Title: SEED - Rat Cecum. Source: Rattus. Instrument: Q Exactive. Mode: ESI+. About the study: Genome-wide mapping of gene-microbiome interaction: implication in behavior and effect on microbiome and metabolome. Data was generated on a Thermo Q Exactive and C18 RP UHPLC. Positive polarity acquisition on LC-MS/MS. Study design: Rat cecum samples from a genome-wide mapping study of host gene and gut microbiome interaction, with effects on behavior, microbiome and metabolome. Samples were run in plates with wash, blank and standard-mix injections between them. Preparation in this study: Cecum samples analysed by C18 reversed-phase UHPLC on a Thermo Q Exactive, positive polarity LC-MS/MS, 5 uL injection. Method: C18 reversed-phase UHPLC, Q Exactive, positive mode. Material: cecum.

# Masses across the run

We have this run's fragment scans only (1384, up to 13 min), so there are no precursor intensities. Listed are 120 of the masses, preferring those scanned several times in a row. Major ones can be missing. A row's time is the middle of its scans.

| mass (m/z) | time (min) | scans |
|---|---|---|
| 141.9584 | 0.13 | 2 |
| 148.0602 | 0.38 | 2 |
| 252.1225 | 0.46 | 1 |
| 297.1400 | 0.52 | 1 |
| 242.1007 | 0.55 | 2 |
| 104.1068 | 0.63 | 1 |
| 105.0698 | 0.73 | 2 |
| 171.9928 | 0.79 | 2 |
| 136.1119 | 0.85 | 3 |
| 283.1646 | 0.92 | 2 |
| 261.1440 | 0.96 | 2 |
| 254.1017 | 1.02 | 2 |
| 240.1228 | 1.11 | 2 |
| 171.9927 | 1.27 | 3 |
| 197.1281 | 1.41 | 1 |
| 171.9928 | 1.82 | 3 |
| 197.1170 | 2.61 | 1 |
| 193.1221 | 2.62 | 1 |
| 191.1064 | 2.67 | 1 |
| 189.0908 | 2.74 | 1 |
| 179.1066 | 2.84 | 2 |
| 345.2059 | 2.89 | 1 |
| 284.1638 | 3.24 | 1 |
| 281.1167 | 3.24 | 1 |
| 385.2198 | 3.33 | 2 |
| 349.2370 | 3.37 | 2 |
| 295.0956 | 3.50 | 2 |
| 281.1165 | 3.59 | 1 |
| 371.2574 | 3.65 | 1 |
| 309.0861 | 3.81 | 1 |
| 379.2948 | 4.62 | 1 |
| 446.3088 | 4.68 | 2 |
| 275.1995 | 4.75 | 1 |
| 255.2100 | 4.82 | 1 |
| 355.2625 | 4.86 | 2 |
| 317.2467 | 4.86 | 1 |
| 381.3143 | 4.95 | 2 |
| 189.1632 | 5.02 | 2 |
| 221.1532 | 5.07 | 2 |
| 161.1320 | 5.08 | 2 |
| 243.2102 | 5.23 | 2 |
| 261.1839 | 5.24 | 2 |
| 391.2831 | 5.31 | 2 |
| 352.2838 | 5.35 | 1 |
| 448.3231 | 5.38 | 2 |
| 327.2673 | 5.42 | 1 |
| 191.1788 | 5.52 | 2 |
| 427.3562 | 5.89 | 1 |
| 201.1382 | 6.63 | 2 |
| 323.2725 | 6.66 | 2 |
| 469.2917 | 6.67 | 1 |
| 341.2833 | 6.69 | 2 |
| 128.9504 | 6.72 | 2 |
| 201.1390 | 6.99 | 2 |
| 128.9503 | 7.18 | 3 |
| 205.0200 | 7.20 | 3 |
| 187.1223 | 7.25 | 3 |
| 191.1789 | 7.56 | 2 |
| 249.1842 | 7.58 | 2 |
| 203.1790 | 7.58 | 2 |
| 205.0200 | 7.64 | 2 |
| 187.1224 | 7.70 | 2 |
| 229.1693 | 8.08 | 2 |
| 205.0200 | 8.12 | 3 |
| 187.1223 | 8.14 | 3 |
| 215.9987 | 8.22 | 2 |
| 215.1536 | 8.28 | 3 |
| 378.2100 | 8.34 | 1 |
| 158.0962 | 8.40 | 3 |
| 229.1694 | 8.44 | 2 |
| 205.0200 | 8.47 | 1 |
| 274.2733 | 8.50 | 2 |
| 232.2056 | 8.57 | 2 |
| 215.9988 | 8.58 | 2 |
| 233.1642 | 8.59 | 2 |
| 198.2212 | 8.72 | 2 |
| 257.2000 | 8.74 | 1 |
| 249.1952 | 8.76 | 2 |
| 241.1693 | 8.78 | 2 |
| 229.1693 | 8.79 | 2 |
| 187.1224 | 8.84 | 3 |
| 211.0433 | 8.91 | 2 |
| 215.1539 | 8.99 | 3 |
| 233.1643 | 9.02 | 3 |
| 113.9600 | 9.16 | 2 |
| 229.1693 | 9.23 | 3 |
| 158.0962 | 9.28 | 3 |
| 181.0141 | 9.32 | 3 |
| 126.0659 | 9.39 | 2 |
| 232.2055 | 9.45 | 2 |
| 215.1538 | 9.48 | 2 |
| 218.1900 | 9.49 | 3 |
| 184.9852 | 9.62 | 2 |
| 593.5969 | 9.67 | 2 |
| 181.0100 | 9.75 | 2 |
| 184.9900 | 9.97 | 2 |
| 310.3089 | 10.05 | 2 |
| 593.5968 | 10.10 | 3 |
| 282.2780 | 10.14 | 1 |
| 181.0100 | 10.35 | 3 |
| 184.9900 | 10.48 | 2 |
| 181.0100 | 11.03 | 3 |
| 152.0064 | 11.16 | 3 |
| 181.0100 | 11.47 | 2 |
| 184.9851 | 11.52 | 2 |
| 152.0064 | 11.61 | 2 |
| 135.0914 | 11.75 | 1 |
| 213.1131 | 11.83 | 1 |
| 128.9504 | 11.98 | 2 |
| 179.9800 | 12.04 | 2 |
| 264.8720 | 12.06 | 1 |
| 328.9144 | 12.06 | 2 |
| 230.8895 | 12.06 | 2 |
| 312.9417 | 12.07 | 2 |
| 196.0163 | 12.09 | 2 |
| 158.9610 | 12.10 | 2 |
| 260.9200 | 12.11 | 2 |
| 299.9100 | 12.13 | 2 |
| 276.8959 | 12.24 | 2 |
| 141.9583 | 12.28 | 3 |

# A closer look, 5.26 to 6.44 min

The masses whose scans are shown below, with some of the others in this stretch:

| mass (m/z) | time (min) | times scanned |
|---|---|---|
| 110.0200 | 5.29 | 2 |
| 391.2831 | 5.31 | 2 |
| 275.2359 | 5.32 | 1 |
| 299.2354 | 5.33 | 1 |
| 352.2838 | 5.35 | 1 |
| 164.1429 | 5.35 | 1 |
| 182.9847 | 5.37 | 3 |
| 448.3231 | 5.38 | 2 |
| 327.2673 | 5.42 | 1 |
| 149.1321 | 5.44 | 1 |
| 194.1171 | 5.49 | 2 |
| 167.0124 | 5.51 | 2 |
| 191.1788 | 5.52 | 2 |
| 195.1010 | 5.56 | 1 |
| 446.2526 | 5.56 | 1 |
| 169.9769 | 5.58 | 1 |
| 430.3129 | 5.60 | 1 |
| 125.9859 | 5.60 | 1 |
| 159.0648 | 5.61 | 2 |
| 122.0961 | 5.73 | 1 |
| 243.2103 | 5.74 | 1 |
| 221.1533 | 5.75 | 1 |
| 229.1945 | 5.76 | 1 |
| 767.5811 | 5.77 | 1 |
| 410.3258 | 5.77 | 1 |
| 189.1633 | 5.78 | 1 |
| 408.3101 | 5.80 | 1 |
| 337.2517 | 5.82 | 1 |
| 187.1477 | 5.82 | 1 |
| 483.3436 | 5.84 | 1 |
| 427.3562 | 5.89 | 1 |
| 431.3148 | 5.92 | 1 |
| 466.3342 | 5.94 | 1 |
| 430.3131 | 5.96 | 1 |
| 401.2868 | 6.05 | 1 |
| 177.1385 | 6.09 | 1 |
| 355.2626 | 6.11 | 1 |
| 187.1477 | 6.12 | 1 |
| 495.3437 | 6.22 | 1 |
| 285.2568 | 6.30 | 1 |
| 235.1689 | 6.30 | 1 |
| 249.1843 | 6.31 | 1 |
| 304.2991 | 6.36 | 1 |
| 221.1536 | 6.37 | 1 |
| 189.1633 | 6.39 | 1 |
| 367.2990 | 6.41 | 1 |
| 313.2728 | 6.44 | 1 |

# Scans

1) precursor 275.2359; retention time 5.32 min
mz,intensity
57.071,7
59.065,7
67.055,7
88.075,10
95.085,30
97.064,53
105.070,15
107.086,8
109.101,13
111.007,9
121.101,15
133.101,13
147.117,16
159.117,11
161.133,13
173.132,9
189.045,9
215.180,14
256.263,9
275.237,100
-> Ion C19H31O+, likely [M+H]+ of C19H30O; structure open. (p = 0.86).
Ranked candidates for C19H30O [M+H]+:
  Androstenol, CC12C=CCC1C1CCC3CC(O)CCC3(C)C1CC2, p=42%
  CC12CCC3C(CCC4CCCCC43C)C1CC(=O)C2, p=12%
  (5alpha)-androstan-17-one, CC12CCC3C(CCC4CCCCC43C)C1CCC2=O, p=12%
  CC1C(=O)CC2C1CCC1C2CCC2CCCCC21C, p=7%
  none of these, p=27%
Assigned peaks:
  m/z 275.237 C19H31O+ (precursor)
  m/z 215.180 C16H23+ (C3H8O lost)
  m/z 173.132 C13H17+ (C6H14O lost)
  m/z 161.133 C12H17+ (C7H14O lost)
  m/z 159.117 C12H15+ (C7H16O lost)
  m/z 147.117 C11H15+ (C8H16O lost)
  m/z 133.101 C10H13+ (C9H18O lost)
  m/z 121.101 C9H13+ (C10H18O lost)
  m/z 109.101 C8H13+ (C11H18O lost)
  m/z 107.086 C8H11+ (C11H20O lost)
  m/z 105.070 C8H9+ (C11H22O lost)
  m/z 97.064 C6H9O+ (C13H22 lost)
  m/z 95.085 C7H11+ (C12H20O lost)
  m/z 67.055 C5H7+
  m/z 57.071 C4H9+

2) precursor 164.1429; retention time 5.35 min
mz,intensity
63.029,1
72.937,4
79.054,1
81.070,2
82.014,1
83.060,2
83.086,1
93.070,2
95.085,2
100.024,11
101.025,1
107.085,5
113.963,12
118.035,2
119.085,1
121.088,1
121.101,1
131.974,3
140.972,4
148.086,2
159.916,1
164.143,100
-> The ion is C11H18N+. Another ion of the same compound would help confirm this.

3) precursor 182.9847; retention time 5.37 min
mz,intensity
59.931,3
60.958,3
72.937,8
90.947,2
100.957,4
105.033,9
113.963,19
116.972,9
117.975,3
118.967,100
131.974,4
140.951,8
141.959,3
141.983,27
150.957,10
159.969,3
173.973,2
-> Reads as inorganic or metal-containing ion. (p = 0.80)

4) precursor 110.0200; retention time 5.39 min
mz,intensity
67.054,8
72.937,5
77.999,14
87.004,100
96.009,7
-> Reads as inorganic or metal-containing ion. This scan alone may not settle the call. (p = 0.90)

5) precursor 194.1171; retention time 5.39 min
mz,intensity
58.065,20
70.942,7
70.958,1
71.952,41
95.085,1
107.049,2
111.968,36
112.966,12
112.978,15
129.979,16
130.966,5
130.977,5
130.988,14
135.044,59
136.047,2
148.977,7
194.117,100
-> Ion C11H16NO2+, likely [M]+ of C11H16NO2; structure open.

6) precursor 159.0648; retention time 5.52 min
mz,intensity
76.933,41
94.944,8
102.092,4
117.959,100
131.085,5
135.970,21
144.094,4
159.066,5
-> Reads as inorganic or metal-containing ion. (p = 0.80)

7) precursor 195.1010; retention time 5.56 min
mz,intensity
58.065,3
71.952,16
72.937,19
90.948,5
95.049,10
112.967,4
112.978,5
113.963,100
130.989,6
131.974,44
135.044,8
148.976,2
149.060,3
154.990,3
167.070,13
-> Ion C11H15O3+, likely [M+H]+ of C11H14O3; structure open. Much of the strong signal is not assigned to this ion.

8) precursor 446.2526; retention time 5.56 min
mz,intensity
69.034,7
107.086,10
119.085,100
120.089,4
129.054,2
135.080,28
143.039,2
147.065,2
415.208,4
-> Ion C25H36NO6+, likely [M+NH4]+ of C25H32O6; structure open. (p = 0.89).
Ranked candidates for C25H32O6 [M+NH4]+:
  Cc1ccc(C2OC(C(O)CO)C3OC(c4ccc(C)c(C)c4)OC(C)C3O2)cc1C, p=13%
  Cc1ccc(C2OC3COC(c4ccc(C(C)C)cc4)OC3C(C(O)CO)O2)cc1C, p=9%
  Cc1ccc(C2OCC3OC(c4ccc(C(C)C)cc4)OC(C(O)CO)C3O2)cc1C, p=5%
  none of these, p=73%
Assigned peaks:
  m/z 135.080 C9H11O+
  m/z 119.085 C9H11+
  m/z 107.086 C8H11+
  m/z 69.034 C4H5O+

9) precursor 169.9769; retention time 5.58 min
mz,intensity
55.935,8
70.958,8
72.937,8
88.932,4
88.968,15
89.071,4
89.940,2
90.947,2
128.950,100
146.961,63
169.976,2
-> Reads as inorganic or metal-containing ion. (p = 0.80)

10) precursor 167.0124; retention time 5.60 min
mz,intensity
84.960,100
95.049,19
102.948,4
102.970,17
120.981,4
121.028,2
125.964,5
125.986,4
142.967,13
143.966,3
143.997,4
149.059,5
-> Reads as inorganic or metal-containing ion. (p = 0.80)

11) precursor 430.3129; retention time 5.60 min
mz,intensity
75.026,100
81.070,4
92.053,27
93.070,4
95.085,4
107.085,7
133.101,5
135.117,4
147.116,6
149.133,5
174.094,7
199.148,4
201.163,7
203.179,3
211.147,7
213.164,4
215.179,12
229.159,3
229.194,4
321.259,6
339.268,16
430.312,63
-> Ion C27H44NOS+, likely [M+H-2H2O]+ of C27H47NO3S; structure open. This scan alone may not settle the call. (p = 0.76).
Ranked candidates for C27H47NO3S [M+H-2H2O]+:
  CSCCNC(=O)CCC(C)C1CCC2C3C(O)CC4CC(O)CCC4(C)C3CCC12C, p=17%
  CSCCNC(=O)CCC(C)C1CCC2C3CC(O)C4CC(O)CCC4(C)C3CCC12C (in silico), p=8%
  CSCCNC(=O)CCC(C)C1CCC2C3CCC4CC(O)CCC4(C)C3CC(O)C12C, p=3%
  none of these, p=72%
Assigned peaks:
  m/z 430.312 C27H44NOS+ (precursor)
  m/z 339.268 C24H35O+ (C3H9NS lost)
  m/z 229.194 C17H25+
  m/z 215.179 C16H23+
  m/z 211.147 C16H19+
  m/z 201.163 C15H21+
  m/z 199.148 C15H19+
  m/z 174.094 C8H16NOS+
  m/z 149.133 C11H17+
  m/z 147.116 C11H15+
  m/z 133.101 C10H13+
  m/z 107.085 C8H11+
  m/z 95.085 C7H11+
  m/z 92.053 C3H10NS+
  m/z 75.026 C3H7S+

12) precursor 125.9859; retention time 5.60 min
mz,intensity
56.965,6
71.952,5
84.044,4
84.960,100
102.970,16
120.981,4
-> Probably not a sample metabolite as such: calcium adduct ion, CaC3H4NO2+. (p = 0.65)

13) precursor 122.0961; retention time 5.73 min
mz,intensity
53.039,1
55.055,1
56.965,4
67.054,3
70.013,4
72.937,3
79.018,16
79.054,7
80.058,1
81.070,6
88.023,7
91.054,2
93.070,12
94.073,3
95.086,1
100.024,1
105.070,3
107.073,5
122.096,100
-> The ion is C8H12N+. (p = 0.98).
Assigned peaks:
  m/z 122.096 C8H12N+ (precursor)
  m/z 107.073 C7H9N+•
  m/z 105.070 C8H9+ (NH3 lost)
  m/z 95.086 C7H11+ (HCN lost)
  m/z 93.070 C7H9+ (CH3N lost)
  m/z 91.054 C7H7+ (CH5N lost)
  m/z 81.070 C6H9+ (C2H3N lost)
  m/z 79.054 C6H7+ (C2H5N lost)
  m/z 67.054 C5H7+ (C3H5N lost)
  m/z 55.055 C4H7+ (C4H5N lost)

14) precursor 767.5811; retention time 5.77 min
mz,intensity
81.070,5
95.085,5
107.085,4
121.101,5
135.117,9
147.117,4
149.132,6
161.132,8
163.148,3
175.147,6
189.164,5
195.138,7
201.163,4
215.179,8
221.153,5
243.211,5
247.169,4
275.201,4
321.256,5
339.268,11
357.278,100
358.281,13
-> [M+H]+ of C48H78O7; a weak lead is CC(CCC(=O)OC1CCC2(C)C(CCC3C2CC(O)C2(C)C(C(C)CCC(=O)O)CCC32)C1)C1CCC2C3CCC4CC(O)CCC4(C)C3CC(O)C12C or something close to it. (p = 0.51). Likely class: Steroids and steroid derivatives.
Assigned peaks:
  m/z 357.278 C24H37O2+
  m/z 339.268 C24H35O+
  m/z 321.256 C24H33+
  m/z 275.201 C18H27O2+
  m/z 247.169 C16H23O2+
  m/z 243.211 C18H27+
  m/z 221.153 C14H21O2+
  m/z 215.179 C16H23+
  m/z 201.163 C15H21+
  m/z 195.138 C12H19O2+
  m/z 189.164 C14H21+
  m/z 175.147 C13H19+
  m/z 161.132 C12H17+
  m/z 149.132 C11H17+
  m/z 147.117 C11H15+
  m/z 135.117 C10H15+
  m/z 121.101 C9H13+
  m/z 95.085 C7H11+
  m/z 81.070 C6H9+

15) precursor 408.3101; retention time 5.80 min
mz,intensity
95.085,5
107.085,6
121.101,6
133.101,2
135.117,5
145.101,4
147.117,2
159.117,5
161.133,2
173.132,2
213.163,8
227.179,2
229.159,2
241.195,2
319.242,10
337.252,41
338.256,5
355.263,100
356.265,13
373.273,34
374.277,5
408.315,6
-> [M+NH4]+ of C24H38O4; a weak lead is 7alpha-hydroxy-3-oxo-5beta-cholan-24-oate, CC(CCC(=O)O)C1CCC2C3C(O)CC4CC(=O)CCC4(C)C3CCC12C or something close to it. (p = 0.68). Likely class: Steroids and steroid derivatives.
Assigned peaks:
  m/z 408.315 C24H42NO4+ (precursor)
  m/z 373.273 C24H37O3+ (H2O + NH3 lost)
  m/z 355.263 C24H35O2+ (2 H2O + NH3 lost)
  m/z 337.252 C24H33O+
  m/z 319.242 C24H31+
  m/z 213.163 C16H21+
  m/z 159.117 C12H15+
  m/z 145.101 C11H13+
  m/z 135.117 C10H15+
  m/z 121.101 C9H13+
  m/z 107.085 C8H11+
  m/z 95.085 C7H11+

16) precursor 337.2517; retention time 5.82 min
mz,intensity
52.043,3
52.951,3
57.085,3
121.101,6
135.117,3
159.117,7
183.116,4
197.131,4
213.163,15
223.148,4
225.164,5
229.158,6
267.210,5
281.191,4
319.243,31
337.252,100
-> Tentative composition C24H33O+. (p = 0.75).
Assigned peaks:
  m/z 337.252 C24H33O+ (precursor)
  m/z 267.210 C20H27+ (C4H6O lost)
  m/z 229.158 C16H21O+ (C8H12 lost)
  m/z 225.164 C17H21+ (C7H12O lost)
  m/z 223.148 C17H19+ (C7H14O lost)
  m/z 213.163 C16H21+ (C8H12O lost)
  m/z 183.116 C14H15+ (C10H18O lost)
  m/z 159.117 C12H15+ (C12H18O lost)
  m/z 135.117 C10H15+
  m/z 121.101 C9H13+

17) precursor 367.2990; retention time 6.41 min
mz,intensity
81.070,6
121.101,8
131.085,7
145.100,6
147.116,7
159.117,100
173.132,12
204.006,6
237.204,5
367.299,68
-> Tentative composition C26H39O+. (p = 0.64).
Assigned peaks:
  m/z 367.299 C26H39O+ (precursor)
  m/z 173.132 C13H17+ (C13H22O lost)
  m/z 159.117 C12H15+
  m/z 147.116 C11H15+
  m/z 145.100 C11H13+
  m/z 131.085 C10H11+
  m/z 121.101 C9H13+
  m/z 81.070 C6H9+

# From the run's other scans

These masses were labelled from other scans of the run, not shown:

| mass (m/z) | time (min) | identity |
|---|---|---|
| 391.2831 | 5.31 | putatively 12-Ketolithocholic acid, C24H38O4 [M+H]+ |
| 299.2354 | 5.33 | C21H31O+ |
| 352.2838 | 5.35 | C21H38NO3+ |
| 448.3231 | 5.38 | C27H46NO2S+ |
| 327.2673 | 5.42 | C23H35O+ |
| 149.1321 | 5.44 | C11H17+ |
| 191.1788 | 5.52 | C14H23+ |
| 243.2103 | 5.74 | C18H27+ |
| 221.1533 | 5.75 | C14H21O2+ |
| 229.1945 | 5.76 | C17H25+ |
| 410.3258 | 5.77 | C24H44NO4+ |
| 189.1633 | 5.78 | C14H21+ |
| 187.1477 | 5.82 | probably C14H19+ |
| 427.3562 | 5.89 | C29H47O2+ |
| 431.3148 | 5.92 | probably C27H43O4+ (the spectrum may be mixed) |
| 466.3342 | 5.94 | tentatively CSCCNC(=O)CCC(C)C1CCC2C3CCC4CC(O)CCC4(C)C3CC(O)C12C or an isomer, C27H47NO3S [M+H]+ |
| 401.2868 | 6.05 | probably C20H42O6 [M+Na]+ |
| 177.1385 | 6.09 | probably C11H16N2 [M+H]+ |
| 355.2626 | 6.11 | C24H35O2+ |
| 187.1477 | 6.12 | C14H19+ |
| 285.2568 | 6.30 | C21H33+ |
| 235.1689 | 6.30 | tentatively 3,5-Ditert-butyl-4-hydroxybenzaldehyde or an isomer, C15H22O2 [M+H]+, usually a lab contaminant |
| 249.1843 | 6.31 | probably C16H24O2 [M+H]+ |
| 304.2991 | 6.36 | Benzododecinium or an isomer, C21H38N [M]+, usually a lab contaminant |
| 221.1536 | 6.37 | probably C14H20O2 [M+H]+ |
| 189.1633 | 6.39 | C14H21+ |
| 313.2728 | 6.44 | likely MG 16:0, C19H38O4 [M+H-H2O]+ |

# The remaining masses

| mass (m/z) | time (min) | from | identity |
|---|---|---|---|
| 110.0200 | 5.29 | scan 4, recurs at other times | probably an inorganic or metal-containing ion (perhaps background, or a peak's tail) |
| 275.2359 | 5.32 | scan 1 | probably C19H30O [M+H]+ |
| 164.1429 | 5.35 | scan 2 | probably C11H18N+ |
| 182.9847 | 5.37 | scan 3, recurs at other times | probably an inorganic or metal-containing ion (perhaps background, or a peak's tail) |
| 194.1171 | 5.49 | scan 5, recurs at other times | probably C11H16NO2 [M]+ (perhaps background, or a peak's tail) |
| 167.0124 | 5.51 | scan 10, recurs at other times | probably an inorganic or metal-containing ion (perhaps background, or a peak's tail) |
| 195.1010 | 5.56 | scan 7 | probably C11H14O3 [M+H]+ (the spectrum may be mixed) |
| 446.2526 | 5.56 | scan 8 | probably C25H32O6 [M+NH4]+ |
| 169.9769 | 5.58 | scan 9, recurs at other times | probably an inorganic or metal-containing ion (perhaps background, or a peak's tail) |
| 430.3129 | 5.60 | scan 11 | probably C27H47NO3S [M+H-2H2O]+ |
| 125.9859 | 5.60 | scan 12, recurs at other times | probably a calcium adduct ion (perhaps background, or a peak's tail) |
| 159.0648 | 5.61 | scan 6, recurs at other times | probably an inorganic or metal-containing ion (perhaps background, or a peak's tail) |
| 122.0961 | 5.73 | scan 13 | C8H12N+ |
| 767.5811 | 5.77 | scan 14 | tentatively CC(CCC(=O)OC1CCC2(C)C(CCC3C2CC(O)C2(C)C(C(C)CCC(=O)O)CCC32)C1)C1CCC2C3CCC4CC(O)CCC4(C)C3CC(O)C12C or an isomer, C48H78O7 [M+H]+ |
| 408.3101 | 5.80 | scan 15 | tentatively 7alpha-hydroxy-3-oxo-5beta-cholan-24-oate or an isomer, C24H38O4 [M+NH4]+ |
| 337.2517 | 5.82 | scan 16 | tentatively C24H33O+ |
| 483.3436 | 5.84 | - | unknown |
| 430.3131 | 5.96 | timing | probably [M+H-2H2O]+ of the molecule that gives 466.3342 (C27H47NO3S) |
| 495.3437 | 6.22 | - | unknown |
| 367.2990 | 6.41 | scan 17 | tentatively C26H39O+ |

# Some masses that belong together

- At 5.94 min, 2 masses probably come from one molecule, tentatively CSCCNC(=O)CCC(C)C1CCC2C3CCC4CC(O)CCC4(C)C3CC(O)C12C or an isomer (C27H47NO3S): 466.3342 [M+H]+ and 430.3131 [M+H-2H2O]+.